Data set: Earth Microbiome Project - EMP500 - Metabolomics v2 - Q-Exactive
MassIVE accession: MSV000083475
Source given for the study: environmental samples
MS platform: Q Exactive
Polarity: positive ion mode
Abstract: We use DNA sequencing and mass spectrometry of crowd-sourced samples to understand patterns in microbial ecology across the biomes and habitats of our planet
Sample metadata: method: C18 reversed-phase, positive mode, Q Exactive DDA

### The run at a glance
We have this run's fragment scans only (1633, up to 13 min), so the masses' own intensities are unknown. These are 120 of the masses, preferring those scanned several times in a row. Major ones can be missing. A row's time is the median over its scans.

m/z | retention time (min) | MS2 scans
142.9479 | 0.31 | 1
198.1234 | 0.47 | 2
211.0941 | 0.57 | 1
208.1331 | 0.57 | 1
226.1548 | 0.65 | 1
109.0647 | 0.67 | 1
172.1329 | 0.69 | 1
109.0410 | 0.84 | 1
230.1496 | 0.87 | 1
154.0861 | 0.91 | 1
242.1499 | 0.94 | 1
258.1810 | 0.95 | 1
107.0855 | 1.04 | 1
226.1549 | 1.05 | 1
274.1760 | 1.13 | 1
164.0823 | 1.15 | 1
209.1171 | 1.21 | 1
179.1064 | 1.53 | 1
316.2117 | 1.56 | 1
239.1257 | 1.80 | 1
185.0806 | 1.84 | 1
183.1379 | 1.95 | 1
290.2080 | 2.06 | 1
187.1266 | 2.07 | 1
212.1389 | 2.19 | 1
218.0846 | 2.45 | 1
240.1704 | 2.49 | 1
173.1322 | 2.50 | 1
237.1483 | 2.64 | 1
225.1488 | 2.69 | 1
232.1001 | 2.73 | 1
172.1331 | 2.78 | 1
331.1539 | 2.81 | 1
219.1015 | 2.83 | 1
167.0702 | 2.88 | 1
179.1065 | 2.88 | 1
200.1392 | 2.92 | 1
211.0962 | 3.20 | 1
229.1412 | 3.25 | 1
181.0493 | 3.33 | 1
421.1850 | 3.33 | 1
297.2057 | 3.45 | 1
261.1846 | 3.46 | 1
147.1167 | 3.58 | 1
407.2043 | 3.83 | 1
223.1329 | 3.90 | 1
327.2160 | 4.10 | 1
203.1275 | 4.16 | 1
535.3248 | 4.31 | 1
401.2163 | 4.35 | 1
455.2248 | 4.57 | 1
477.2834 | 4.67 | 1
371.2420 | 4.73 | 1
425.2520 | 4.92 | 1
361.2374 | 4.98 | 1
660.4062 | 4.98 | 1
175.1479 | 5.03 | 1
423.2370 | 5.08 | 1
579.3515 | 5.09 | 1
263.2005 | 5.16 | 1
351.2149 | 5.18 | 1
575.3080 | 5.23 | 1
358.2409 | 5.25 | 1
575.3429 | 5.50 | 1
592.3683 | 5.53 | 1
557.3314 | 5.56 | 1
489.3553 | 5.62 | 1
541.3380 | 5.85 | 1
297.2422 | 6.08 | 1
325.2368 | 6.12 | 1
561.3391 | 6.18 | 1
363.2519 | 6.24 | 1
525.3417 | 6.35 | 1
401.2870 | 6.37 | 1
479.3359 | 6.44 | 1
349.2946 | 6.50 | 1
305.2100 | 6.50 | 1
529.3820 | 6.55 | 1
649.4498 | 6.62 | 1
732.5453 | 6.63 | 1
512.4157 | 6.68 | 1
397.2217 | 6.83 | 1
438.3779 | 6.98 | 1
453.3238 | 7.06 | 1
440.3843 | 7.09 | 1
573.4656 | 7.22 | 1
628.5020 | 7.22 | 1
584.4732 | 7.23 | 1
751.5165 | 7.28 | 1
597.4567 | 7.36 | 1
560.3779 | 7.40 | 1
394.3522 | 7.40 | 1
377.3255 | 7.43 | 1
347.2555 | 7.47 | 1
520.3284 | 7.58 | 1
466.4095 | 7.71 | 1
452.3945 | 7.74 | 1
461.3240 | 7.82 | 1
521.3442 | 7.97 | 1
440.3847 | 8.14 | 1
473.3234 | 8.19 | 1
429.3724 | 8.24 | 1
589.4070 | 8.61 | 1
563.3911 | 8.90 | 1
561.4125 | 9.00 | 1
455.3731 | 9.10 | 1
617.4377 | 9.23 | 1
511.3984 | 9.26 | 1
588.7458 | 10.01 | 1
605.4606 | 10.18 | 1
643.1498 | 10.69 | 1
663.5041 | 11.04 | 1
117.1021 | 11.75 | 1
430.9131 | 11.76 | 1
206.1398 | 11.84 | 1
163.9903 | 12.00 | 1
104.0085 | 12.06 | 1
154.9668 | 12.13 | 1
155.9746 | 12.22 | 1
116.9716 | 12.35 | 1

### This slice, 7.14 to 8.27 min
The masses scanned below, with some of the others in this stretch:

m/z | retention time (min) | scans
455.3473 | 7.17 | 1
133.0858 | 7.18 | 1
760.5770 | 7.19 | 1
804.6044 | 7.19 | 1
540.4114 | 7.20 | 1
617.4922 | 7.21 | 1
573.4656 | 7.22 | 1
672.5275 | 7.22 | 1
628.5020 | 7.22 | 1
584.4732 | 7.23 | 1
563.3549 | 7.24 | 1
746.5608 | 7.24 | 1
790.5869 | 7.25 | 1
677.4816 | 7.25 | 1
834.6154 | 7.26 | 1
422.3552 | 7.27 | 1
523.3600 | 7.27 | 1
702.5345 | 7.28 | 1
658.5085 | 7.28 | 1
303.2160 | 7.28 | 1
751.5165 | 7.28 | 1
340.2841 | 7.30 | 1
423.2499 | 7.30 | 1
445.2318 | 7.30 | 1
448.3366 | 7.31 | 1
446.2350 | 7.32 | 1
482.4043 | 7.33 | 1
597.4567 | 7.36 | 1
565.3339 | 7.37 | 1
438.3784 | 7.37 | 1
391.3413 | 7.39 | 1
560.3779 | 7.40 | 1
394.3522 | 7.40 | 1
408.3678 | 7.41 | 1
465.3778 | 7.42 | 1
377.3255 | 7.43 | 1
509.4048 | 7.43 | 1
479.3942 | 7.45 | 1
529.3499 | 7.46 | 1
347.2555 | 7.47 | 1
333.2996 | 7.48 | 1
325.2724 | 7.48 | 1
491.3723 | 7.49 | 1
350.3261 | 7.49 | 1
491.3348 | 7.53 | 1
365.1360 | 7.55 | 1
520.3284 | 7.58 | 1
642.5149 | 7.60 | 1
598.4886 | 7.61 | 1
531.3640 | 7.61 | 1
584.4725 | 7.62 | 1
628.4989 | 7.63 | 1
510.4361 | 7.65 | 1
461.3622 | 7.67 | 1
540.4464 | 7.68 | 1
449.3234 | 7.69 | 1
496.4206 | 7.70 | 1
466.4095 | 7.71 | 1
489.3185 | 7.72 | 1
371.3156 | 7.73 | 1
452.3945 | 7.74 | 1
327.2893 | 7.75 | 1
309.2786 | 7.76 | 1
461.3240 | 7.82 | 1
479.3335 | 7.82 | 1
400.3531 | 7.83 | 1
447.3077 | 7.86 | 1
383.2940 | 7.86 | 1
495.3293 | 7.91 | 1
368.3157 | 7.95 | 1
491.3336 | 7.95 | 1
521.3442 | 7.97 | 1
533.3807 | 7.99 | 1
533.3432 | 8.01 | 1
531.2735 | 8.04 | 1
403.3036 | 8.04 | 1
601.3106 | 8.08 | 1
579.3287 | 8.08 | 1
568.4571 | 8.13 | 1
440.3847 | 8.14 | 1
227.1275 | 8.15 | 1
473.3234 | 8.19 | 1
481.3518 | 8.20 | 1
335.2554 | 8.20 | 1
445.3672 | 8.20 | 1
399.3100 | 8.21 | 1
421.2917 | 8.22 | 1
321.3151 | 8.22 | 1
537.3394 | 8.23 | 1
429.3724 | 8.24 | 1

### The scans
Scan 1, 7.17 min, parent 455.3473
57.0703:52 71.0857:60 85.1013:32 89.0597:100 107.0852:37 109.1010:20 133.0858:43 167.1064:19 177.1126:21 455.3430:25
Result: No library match. No confident formula. Fragments with one fitting formula: 133.0858 C6H13O3+, 109.1010 C8H13+, 107.0852 C8H11+, 89.0597 C4H9O2+, 85.1013 C6H13+, 71.0857 C5H11+, 57.0703 C4H9+.

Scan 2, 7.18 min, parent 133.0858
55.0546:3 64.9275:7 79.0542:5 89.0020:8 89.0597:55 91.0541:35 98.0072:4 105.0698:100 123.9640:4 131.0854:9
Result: The ion is C6H13O3+. Another ion of the same compound would help confirm this.

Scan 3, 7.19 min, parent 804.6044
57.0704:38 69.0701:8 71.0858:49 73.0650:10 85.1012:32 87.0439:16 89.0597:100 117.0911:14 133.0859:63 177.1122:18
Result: Tentatively CCCCCCCCCCCCCCOCCOCCOCCOCCOCCOCCOCCOCCOCCOCCOCCOCCOCCO or a related isomer (C40H82O14, [M+NH4]+). (p = 0.52).
Peaks:
  57.0704 = C4H9+
  69.0701 = C5H9+
  71.0858 = C5H11+
  73.0650 = C4H9O+
  85.1012 = C6H13+
  87.0439 = C4H7O2+
  89.0597 = C4H9O2+
  117.0911 = C6H13O2+
  133.0859 = C6H13O3+
  177.1122 = C8H17O4+

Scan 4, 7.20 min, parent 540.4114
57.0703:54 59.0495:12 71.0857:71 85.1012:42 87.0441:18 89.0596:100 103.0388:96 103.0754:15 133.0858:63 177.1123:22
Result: Tentatively CCCCCCCCCCCCCOCCOCCOCCOCCOCCOCCOCC(=O)O or a related isomer (C27H54O9, [M+NH4]+). (p = 0.67). Class: Carboxylic acids and derivatives.
Peaks:
  57.0703 = C4H9+
  59.0495 = C3H7O+
  71.0857 = C5H11+
  85.1012 = C6H13+
  87.0441 = C4H7O2+
  89.0596 = C4H9O2+
  103.0388 = C4H7O3+
  103.0754 = C5H11O2+
  133.0858 = C6H13O3+
  177.1123 = C8H17O4+

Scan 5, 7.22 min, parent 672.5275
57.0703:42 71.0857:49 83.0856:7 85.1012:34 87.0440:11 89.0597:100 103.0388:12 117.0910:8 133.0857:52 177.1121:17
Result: Tentatively CCCCCCCCCCCCCCOCCOCCOCCOCCOCCOCCOCCOCCOCCOCCO or a related isomer (C34H70O11, [M+NH4]+). (p = 0.59).
Peaks:
  57.0703 = C4H9+
  71.0857 = C5H11+
  83.0856 = C6H11+
  85.1012 = C6H13+
  87.0440 = C4H7O2+
  89.0597 = C4H9O2+
  103.0388 = C4H7O3+
  117.0910 = C6H13O2+
  133.0857 = C6H13O3+
  177.1121 = C8H17O4+

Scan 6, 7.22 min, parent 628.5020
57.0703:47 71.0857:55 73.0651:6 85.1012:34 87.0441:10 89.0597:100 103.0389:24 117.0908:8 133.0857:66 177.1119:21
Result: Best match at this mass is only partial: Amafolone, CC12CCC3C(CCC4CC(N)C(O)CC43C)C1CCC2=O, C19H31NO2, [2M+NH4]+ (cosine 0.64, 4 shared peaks). No confident formula. Fragments with one fitting formula: 133.0857 C6H13O3+, 117.0908 C6H13O2+, 103.0389 C4H7O3+, 89.0597 C4H9O2+, 87.0441 C4H7O2+, 85.1012 C6H13+, 73.0651 C4H9O+, 71.0857 C5H11+, 57.0703 C4H9+.

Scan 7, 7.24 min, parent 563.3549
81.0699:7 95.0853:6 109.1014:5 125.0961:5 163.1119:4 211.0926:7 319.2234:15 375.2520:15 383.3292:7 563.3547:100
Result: Best ion formula, uncertain: C30H52NaO8+.
Peaks:
  81.0699 = C6H9+
  95.0853 = C7H11+
  109.1014 = C8H13+
  163.1119 = C11H15O+
  319.2234 = C18H32NaO3+
  375.2520 = C23H35O4+
  383.3292 = C25H44NaO+
  563.3547 = precursor

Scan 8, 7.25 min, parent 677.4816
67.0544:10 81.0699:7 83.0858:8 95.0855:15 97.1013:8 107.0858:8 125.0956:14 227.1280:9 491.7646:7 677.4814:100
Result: Elutes with scan 5, and the two masses fit one molecule, C34H70O11, as [M+NH4]+ there and [M+Na]+ here. Tentatively CCCCCCCCCCCCCCOCCOCCOCCOCCOCCOCCOCCOCCOCCOCCO or a related isomer (C34H70O11, [M+Na]+). (p = 0.51). Class: Organooxygen compounds. Another ion of the same compound would help confirm this.
Peaks:
  67.0544 = C5H7+
  81.0699 = C6H9+
  83.0858 = C6H11+
  95.0855 = C7H11+
  97.1013 = C7H13+
  107.0858 = C8H11+
  227.1280 = C12H19O4+
  677.4814 = precursor

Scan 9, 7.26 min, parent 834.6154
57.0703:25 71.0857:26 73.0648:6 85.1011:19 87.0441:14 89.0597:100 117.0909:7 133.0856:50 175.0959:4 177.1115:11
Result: Ion C41H88NO15+, likely [M+NH4]+ of C41H84O15; structure open. (p = 0.83). Class: Organooxygen compounds.
Candidates for C41H84O15 [M+NH4]+, with the chance of each:
  CCCCCCCCCCCCCOCCOCCOCCOCCOCCOCCOCCOCCOCCOCCOCCOCCOCCOCCO (28%)
  CC(C)CCCCCCCCCCOCCOCCOCCOCCOCCOCCOCCOCCOCCOCCOCCOCCOCCOCCO (6%)
  not listed (66%)
Peaks:
  57.0703 = C4H9+
  71.0857 = C5H11+
  73.0648 = C4H9O+
  85.1011 = C6H13+
  87.0441 = C4H7O2+
  89.0597 = C4H9O2+
  117.0909 = C6H13O2+
  133.0856 = C6H13O3+
  177.1115 = C8H17O4+

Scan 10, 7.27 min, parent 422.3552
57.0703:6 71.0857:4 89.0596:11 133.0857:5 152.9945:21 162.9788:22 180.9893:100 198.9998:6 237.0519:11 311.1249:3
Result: Best ion formula, uncertain: C23H49O6+. The selected precursor is its M+1 isotope peak.

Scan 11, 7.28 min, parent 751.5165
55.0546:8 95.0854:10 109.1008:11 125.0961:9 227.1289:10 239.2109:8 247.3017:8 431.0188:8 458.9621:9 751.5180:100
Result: The ion is C37H76NaO13+. Another ion of the same compound would help confirm this.

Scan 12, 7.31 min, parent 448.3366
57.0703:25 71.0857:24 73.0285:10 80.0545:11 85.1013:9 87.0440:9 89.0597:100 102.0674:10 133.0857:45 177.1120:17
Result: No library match. No confident formula. Fragments with one fitting formula: 133.0857 C6H13O3+, 89.0597 C4H9O2+, 87.0440 C4H7O2+, 85.1013 C6H13+, 73.0285 C3H5O2+, 71.0857 C5H11+, 57.0703 C4H9+.

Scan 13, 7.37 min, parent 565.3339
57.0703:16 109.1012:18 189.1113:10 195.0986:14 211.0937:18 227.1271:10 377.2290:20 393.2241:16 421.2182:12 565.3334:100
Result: Best ion formula, uncertain: C29H50NaO9+.
Peaks:
  57.0703 = C4H9+
  109.1012 = C8H13+
  189.1113 = C9H17O4+
  195.0986 = C9H16NaO3+
  211.0937 = C9H16NaO4+
  227.1271 = C12H19O4+
  377.2290 = C20H34NaO5+
  393.2241 = C20H34NaO6+
  421.2182 = C21H34NaO7+
  565.3334 = precursor

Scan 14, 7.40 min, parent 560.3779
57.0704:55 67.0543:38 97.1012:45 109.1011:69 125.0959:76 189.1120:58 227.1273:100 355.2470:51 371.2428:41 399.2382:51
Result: Best ion formula, uncertain: C29H54NO9+.
Peaks:
  57.0704 = C4H9+
  67.0543 = C5H7+
  97.1012 = C7H13+
  109.1011 = C8H13+
  189.1120 = C9H17O4+
  227.1273 = C12H19O4+
  355.2470 = C20H35O5+
  371.2428 = C20H35O6+
  399.2382 = C21H35O7+

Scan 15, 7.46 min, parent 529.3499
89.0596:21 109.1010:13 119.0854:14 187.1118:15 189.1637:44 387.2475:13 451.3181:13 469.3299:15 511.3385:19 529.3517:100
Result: Best ion formula, uncertain: C30H50NaO6+. Another ion of the same compound would help confirm this. (p = 0.72).
Peaks:
  109.1010 = C8H13+
  119.0854 = C9H11+
  187.1118 = C13H15O+
  189.1637 = C14H21+
  451.3181 = C28H44NaO3+
  469.3299 = C30H45O4+
  511.3385 = C30H48NaO5+
  529.3517 = precursor

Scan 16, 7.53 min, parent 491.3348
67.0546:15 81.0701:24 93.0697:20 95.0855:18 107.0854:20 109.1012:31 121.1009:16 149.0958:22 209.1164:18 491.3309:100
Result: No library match. Ranked ion formulas (unconfirmed): C29H47O6+ 0.36. Fragments with one fitting formula: 149.0958 C10H13O+, 121.1009 C9H13+, 109.1012 C8H13+, 107.0854 C8H11+, 95.0855 C7H11+, 93.0697 C7H9+, 81.0701 C6H9+, 67.0546 C5H7+.

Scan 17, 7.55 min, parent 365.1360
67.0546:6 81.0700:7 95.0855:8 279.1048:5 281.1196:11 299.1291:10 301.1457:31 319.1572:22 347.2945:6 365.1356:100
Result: Best ion formula, uncertain: C20H22NaO5+.

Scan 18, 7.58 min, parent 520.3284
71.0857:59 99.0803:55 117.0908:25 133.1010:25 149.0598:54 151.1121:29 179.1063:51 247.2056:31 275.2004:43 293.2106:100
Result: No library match. No confident formula. Fragments with one fitting formula: 151.1121 C10H15O+, 133.1010 C10H13+, 117.0908 C6H13O2+, 99.0803 C6H11O+, 71.0857 C5H11+.

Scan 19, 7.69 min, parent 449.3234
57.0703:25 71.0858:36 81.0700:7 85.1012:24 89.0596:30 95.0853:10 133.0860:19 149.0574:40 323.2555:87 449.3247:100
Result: Best ion formula, uncertain: C25H46NaO5+. A better scan would help confirm this. (p = 0.71).
Peaks:
  57.0703 = C4H9+
  71.0858 = C5H11+
  81.0700 = C6H9+
  85.1012 = C6H13+
  95.0853 = C7H11+
  149.0574 = C7H10NaO2+
  323.2555 = C18H36NaO3+
  449.3247 = precursor

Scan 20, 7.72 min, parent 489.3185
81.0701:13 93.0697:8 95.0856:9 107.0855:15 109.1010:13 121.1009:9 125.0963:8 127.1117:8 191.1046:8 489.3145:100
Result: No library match. Ranked ion formulas (unconfirmed): C27H46NaO6+ 0.19. Fragments with one fitting formula: 127.1117 C8H15O+, 121.1009 C9H13+, 109.1010 C8H13+, 107.0855 C8H11+, 95.0856 C7H11+, 93.0697 C7H9+, 81.0701 C6H9+.

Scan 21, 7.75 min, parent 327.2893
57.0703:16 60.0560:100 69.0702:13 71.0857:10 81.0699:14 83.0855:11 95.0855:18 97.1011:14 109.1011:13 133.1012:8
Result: Ion C20H39O3+, likely [M+H]+ of C20H38O3; structure open. A better scan would help confirm this. (p = 0.75).
Peaks:
  57.0703 = C4H9+
  69.0702 = C5H9+
  71.0857 = C5H11+
  81.0699 = C6H9+
  83.0855 = C6H11+
  95.0855 = C7H11+
  97.1011 = C7H13+
  109.1011 = C8H13+
  133.1012 = C10H13+

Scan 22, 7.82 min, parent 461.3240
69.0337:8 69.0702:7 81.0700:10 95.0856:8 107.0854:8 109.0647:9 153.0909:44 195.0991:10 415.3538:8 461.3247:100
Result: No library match. No confident formula. Fragments with one fitting formula: 153.0909 C9H13O2+, 109.0647 C7H9O+, 107.0854 C8H11+, 95.0856 C7H11+, 81.0700 C6H9+, 69.0702 C5H9+, 69.0337 C4H5O+.

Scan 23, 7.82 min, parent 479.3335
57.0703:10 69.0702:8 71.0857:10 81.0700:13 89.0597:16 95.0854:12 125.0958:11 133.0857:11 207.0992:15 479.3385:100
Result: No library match. Ranked ion formulas (unconfirmed): C26H48NaO6+ 0.08. Fragments with one fitting formula: 133.0857 C6H13O3+, 95.0854 C7H11+, 89.0597 C4H9O2+, 81.0700 C6H9+, 71.0857 C5H11+, 69.0702 C5H9+, 57.0703 C4H9+.

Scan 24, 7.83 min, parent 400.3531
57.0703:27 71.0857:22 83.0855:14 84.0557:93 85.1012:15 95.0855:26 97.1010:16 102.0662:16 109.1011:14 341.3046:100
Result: Best ion formula, uncertain: C22H46N3O3+. (p = 0.60).
Peaks:
  57.0703 = C4H9+
  71.0857 = C5H11+
  83.0855 = C6H11+
  84.0557 = C3H6N3+
  85.1012 = C6H13+
  95.0855 = C7H11+
  97.1010 = C7H13+
  102.0662 = C3H8N3O+
  109.1011 = C8H13+
  341.3046 = C21H41O3+

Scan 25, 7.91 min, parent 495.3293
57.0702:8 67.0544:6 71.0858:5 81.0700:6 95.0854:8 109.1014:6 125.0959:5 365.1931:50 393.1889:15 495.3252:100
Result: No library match. No confident formula. Fragments with one fitting formula: 109.1014 C8H13+, 95.0854 C7H11+, 81.0700 C6H9+, 71.0858 C5H11+, 67.0544 C5H7+, 57.0702 C4H9+.

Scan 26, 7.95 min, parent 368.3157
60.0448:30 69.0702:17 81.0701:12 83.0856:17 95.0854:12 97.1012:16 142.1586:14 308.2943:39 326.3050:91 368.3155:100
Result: The ion is C22H42NO3+. (p = 0.98).
Peaks:
  60.0448 = C2H6NO+
  69.0702 = C5H9+
  81.0701 = C6H9+
  83.0856 = C6H11+
  95.0854 = C7H11+
  97.1012 = C7H13+
  142.1586 = C9H20N+
  308.2943 = C20H38NO+
  326.3050 = C20H40NO2+
  368.3155 = precursor

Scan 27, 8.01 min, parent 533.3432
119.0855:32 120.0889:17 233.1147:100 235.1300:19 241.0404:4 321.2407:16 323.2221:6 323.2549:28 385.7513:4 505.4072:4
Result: Best ion formula, uncertain: C26H49N2O9+. Another ion of the same compound would help confirm this.

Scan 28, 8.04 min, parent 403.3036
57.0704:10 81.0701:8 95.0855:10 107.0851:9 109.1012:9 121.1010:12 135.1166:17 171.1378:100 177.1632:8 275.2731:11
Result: Ion C22H43O6+, likely [M+H]+ of C22H42O6; structure open. (p = 0.86).
Candidates for C22H42O6 [M+H]+, with the chance of each:
  Triethylene glycol bis(2-ethylhexanoate), CCCCC(CC)C(=O)OCCOCCOCCOC(=O)C(CC)CCCC (24%)
  Span 40, CCCCCCCCCCCCCCCC(=O)OCC(O)C1OCC(O)C1O (8%)
  CCCCC(CC)C(=O)OC(C)OCCOC(C)OC(=O)C(CC)CCCC (4%)
  not listed (64%)
Peaks:
  57.0704 = C4H9+
  81.0701 = C6H9+
  95.0855 = C7H11+
  107.0851 = C8H11+
  109.1012 = C8H13+
  121.1010 = C9H13+
  135.1166 = C10H15+
  171.1378 = C10H19O2+
  177.1632 = C13H21+
  275.2731 = C20H35+

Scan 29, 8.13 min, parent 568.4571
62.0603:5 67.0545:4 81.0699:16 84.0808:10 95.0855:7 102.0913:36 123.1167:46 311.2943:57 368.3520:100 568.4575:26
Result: The ion is C33H62NO6+. (p = 0.99). Class: Fatty Acyls.
Peaks:
  62.0603 = C2H8NO+
  67.0545 = C5H7+
  81.0699 = C6H9+
  84.0808 = C5H10N+
  95.0855 = C7H11+
  102.0913 = C5H12NO+
  123.1167 = C9H15+
  311.2943 = C20H39O2+
  368.3520 = C23H46NO2+
  568.4575 = precursor

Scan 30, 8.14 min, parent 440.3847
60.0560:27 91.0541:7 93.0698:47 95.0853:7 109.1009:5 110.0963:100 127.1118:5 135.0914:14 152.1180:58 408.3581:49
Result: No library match. Ranked ion formulas (unconfirmed): C25H50N3O3+ 0.70. If right, neutral C25H49N3O3, [M+H]+. Under C25H50N3O3+: fragment formulas: 408.3581 C24H46N3O2+, 152.1180 C8H14N3+, 135.0914 C8H11N2+, 127.1118 C8H15O+, 110.0963 C7H12N+, 109.1009 C8H13+, 95.0853 C7H11+, 93.0698 C7H9+, 91.0541 C7H7+. Precursor loses CH4O to 408.3581.

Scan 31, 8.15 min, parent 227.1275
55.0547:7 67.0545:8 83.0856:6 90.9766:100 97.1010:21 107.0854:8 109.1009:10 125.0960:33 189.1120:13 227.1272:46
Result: The ion is C12H19O4+.

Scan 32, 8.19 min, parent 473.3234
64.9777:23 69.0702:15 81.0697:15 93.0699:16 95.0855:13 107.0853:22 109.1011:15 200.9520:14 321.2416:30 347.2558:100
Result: Best ion formula, uncertain: C27H46NaO5+. This spectrum alone may not be enough to confirm it. (p = 0.63).
Peaks:
  69.0702 = C5H9+
  81.0697 = C6H9+
  93.0699 = C7H9+
  95.0855 = C7H11+
  107.0853 = C8H11+
  109.1011 = C8H13+
  321.2416 = C20H33O3+
  347.2558 = C20H36NaO3+

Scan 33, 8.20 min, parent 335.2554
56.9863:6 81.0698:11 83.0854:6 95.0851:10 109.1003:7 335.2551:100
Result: Ion C19H36NaO3+, likely [M+Na]+ of C19H36O3; structure open. (p = 0.92). Class: Fatty Acyls. Another ion of the same compound would help confirm this.
Peaks:
  81.0698 = C6H9+
  83.0854 = C6H11+
  95.0851 = C7H11+
  109.1003 = C8H13+
  335.2551 = precursor

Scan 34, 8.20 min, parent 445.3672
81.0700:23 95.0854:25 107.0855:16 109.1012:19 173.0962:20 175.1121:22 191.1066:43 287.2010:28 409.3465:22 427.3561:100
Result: Ion C29H49O3+, likely [M+H]+ of C29H48O3; structure open. (p = 0.95). Class: Steroids and steroid derivatives.
Peaks:
  81.0700 = C6H9+
  95.0854 = C7H11+
  107.0855 = C8H11+
  109.1012 = C8H13+
  173.0962 = C12H13O+
  175.1121 = C12H15O+
  191.1066 = C12H15O2+
  287.2010 = C19H27O2+
  409.3465 = C29H45O+
  427.3561 = C29H47O2+

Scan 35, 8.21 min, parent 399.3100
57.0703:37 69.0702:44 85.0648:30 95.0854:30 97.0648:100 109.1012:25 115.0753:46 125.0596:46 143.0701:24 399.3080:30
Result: Best ion formula, uncertain: C23H43O5+. (p = 0.74).
Peaks:
  57.0703 = C4H9+
  69.0702 = C5H9+
  85.0648 = C5H9O+
  95.0854 = C7H11+
  97.0648 = C6H9O+
  109.1012 = C8H13+
  115.0753 = C6H11O2+
  125.0596 = C7H9O2+
  143.0701 = C7H11O3+
  399.3080 = precursor

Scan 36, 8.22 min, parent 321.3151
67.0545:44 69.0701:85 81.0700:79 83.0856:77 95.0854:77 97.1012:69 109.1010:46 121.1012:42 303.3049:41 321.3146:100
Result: The ion is C22H41O+. (p = 1.00). Class: Fatty Acyls.
Peaks:
  67.0545 = C5H7+
  69.0701 = C5H9+
  81.0700 = C6H9+
  83.0856 = C6H11+
  95.0854 = C7H11+
  97.1012 = C7H13+
  109.1010 = C8H13+
  121.1012 = C9H13+
  303.3049 = C22H39+
  321.3146 = precursor

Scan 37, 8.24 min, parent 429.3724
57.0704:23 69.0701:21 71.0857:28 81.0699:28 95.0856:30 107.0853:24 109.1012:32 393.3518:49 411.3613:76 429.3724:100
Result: Ion C29H49O2+, likely [M+H]+ of C29H48O2; structure open. (p = 0.76). Class: Steroids and steroid derivatives.
Candidates for C29H48O2 [M+H]+, with the chance of each:
  Stigmastane-3,6-dione, CCC(CCC(C)C1CCC2C3CC(=O)C4CC(=O)CCC4(C)C3CCC12C)C(C)C (10%)
  CCC(CCC(C)C1CCC2C3C(=O)C=C4CC(O)CCC4(C)C3CCC12C)C(C)C (8%)
  not listed (82%)
Peaks:
  57.0704 = C4H9+
  69.0701 = C5H9+
  71.0857 = C5H11+
  81.0699 = C6H9+
  95.0856 = C7H11+
  107.0853 = C8H11+
  109.1012 = C8H13+
  393.3518 = C29H45+
  411.3613 = C29H47O+
  429.3724 = precursor

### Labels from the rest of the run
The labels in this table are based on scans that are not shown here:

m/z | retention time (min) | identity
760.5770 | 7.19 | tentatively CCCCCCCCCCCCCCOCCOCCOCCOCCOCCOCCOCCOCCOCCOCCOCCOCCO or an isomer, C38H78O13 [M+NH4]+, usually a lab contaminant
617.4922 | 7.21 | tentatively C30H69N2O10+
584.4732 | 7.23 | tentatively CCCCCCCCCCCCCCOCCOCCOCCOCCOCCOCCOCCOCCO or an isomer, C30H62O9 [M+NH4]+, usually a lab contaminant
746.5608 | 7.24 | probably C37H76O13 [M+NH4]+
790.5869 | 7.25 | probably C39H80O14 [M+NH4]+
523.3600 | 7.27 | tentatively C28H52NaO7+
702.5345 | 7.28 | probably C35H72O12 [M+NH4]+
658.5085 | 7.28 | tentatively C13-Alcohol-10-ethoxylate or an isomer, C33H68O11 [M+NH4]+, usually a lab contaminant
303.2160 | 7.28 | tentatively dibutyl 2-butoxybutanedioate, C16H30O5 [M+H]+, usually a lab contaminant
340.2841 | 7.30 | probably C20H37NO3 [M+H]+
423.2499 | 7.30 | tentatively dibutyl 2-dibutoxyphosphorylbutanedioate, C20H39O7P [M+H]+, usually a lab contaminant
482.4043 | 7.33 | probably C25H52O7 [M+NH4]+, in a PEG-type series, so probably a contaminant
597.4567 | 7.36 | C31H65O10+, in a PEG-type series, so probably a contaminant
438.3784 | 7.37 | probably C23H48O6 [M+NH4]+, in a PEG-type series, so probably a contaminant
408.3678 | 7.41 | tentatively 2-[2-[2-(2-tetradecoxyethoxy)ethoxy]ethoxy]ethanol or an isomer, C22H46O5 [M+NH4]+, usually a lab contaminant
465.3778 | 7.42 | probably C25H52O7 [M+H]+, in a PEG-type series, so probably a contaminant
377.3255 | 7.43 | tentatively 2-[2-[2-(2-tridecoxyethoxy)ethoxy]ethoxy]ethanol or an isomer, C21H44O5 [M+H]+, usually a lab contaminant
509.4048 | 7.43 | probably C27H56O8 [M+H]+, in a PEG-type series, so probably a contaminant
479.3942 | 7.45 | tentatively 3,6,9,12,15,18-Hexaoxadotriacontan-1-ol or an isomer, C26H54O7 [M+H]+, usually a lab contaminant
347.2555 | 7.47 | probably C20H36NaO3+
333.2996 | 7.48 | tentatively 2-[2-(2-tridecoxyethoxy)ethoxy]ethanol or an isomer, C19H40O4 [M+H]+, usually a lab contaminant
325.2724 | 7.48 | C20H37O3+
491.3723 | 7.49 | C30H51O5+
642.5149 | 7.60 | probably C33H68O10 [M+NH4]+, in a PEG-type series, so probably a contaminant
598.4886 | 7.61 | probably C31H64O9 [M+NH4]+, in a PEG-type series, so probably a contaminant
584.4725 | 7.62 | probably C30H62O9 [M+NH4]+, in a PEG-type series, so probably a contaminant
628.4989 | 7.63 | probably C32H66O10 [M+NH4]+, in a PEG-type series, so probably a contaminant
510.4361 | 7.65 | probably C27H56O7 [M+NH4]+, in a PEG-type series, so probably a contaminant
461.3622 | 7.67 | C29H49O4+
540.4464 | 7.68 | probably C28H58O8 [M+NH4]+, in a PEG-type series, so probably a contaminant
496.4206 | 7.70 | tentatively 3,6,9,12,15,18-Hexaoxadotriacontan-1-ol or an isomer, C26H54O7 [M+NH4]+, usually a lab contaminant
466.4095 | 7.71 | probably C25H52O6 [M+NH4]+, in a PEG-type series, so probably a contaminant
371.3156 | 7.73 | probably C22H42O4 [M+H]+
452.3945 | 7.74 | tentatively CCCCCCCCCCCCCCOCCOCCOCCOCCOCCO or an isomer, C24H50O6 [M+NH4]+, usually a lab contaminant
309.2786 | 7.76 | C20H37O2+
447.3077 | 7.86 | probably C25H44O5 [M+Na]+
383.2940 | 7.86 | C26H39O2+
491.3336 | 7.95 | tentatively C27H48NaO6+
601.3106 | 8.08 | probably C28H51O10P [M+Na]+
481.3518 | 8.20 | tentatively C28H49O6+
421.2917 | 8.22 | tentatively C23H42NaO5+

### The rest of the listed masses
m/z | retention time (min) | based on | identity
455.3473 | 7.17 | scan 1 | unassigned
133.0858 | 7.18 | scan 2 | probably C6H13O3+
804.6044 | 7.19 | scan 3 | tentatively CCCCCCCCCCCCCCOCCOCCOCCOCCOCCOCCOCCOCCOCCOCCOCCOCCOCCO or an isomer, C40H82O14 [M+NH4]+, usually a lab contaminant
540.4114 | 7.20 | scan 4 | tentatively CCCCCCCCCCCCCOCCOCCOCCOCCOCCOCCOCC(=O)O or an isomer, C27H54O9 [M+NH4]+, usually a lab contaminant
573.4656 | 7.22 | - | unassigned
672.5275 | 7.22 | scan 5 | tentatively CCCCCCCCCCCCCCOCCOCCOCCOCCOCCOCCOCCOCCOCCOCCO or an isomer, C34H70O11 [M+NH4]+, usually a lab contaminant
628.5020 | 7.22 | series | likely an ethoxylated polymer, one of a series with steps of C2H4O
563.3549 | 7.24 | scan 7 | tentatively C30H52NaO8+
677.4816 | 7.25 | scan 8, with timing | probably [M+Na]+ of the molecule that gives 672.5275 (C34H70O11), usually a lab contaminant
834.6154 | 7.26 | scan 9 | probably C41H84O15 [M+NH4]+
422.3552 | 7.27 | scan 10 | perhaps an isotope peak of C23H49O6+
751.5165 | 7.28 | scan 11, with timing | probably [M+Na]+ of the molecule that gives 746.5608 (C37H76O13)
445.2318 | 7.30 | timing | probably [M+Na]+ of the molecule that gives 423.2499 (tentatively dibutyl 2-dibutoxyphosphorylbutanedioate), usually a lab contaminant
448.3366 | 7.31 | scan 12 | unassigned
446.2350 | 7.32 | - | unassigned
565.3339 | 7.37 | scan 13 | tentatively C29H50NaO9+
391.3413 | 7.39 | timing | probably [M+H]+ of the molecule that gives 408.3678 (C22H46O5), usually a lab contaminant
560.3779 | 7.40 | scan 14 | tentatively C29H54NO9+
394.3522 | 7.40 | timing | probably [M+NH4]+ of the molecule that gives 377.3255 (C21H44O5), usually a lab contaminant
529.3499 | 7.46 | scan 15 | tentatively C30H50NaO6+
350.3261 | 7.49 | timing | probably [M+NH4]+ of the molecule that gives 333.2996 (tentatively 2-[2-(2-tridecoxyethoxy)ethoxy]ethanol or an isomer), usually a lab contaminant
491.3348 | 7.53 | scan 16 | unassigned
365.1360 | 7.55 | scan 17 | tentatively C20H22NaO5+
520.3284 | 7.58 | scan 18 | unassigned
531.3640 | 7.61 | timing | probably [M+K]+ of the molecule that gives 510.4361 (C27H56O7), in a PEG-type series, so probably a contaminant
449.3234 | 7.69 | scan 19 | tentatively C25H46NaO5+
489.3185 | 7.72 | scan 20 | unassigned
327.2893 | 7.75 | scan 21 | probably C20H38O3 [M+H]+
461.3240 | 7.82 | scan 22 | unassigned
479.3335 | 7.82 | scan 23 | unassigned
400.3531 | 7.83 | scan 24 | tentatively C22H46N3O3+
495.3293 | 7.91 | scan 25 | unassigned
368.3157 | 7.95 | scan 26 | C22H42NO3+
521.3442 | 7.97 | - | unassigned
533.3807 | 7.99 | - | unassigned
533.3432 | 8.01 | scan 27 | tentatively C26H49N2O9+
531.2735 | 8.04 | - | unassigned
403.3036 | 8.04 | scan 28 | probably C22H42O6 [M+H]+
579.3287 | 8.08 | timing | probably [M+H]+ of the molecule that gives 601.3106 (C28H51O10P)
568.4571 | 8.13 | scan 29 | C33H62NO6+
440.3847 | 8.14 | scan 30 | unassigned
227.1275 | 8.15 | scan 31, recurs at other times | probably C12H19O4+ (perhaps background, or a peak's tail)
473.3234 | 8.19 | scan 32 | tentatively C27H46NaO5+
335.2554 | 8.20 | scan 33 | probably C19H36O3 [M+Na]+
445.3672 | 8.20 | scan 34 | probably C29H48O3 [M+H]+
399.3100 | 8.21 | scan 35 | tentatively C23H43O5+
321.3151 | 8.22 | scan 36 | C22H41O+
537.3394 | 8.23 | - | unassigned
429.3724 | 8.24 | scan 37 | probably C29H48O2 [M+H]+

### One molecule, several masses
- At 7.22 min, 2 masses probably come from one molecule, tentatively CCCCCCCCCCCCCCOCCOCCOCCOCCOCCOCCOCCOCCOCCOCCO or an isomer (C34H70O11), usually a lab contaminant: 672.5275 [M+NH4]+ and 677.4816 [M+Na]+.
- At 7.24 min, 2 masses probably come from one molecule, C37H76O13: 746.5608 [M+NH4]+ and 751.5165 [M+Na]+.
- At 7.30 min, 2 masses probably come from one molecule, tentatively dibutyl 2-dibutoxyphosphorylbutanedioate (C20H39O7P), usually a lab contaminant: 423.2499 [M+H]+ and 445.2318 [M+Na]+.
- At 7.41 min, 2 masses probably come from one molecule, tentatively 2-[2-[2-(2-tetradecoxyethoxy)ethoxy]ethoxy]ethanol or an isomer (C22H46O5), usually a lab contaminant: 408.3678 [M+NH4]+ and 391.3413 [M+H]+.
- At 7.43 min, 2 masses probably come from one molecule, tentatively 2-[2-[2-(2-tridecoxyethoxy)ethoxy]ethoxy]ethanol or an isomer (C21H44O5), usually a lab contaminant: 377.3255 [M+H]+ and 394.3522 [M+NH4]+.
- At 7.48 min, 2 masses probably come from one molecule, tentatively 2-[2-(2-tridecoxyethoxy)ethoxy]ethanol or an isomer (C19H40O4), usually a lab contaminant: 333.2996 [M+H]+ and 350.3261 [M+NH4]+.
- At 7.65 min, 2 masses probably come from one molecule, C27H56O7, in a PEG-type series, so probably a contaminant: 510.4361 [M+NH4]+ and 531.3640 [M+K]+.
- At 8.08 min, 2 masses probably come from one molecule, C28H51O10P: 601.3106 [M+Na]+ and 579.3287 [M+H]+.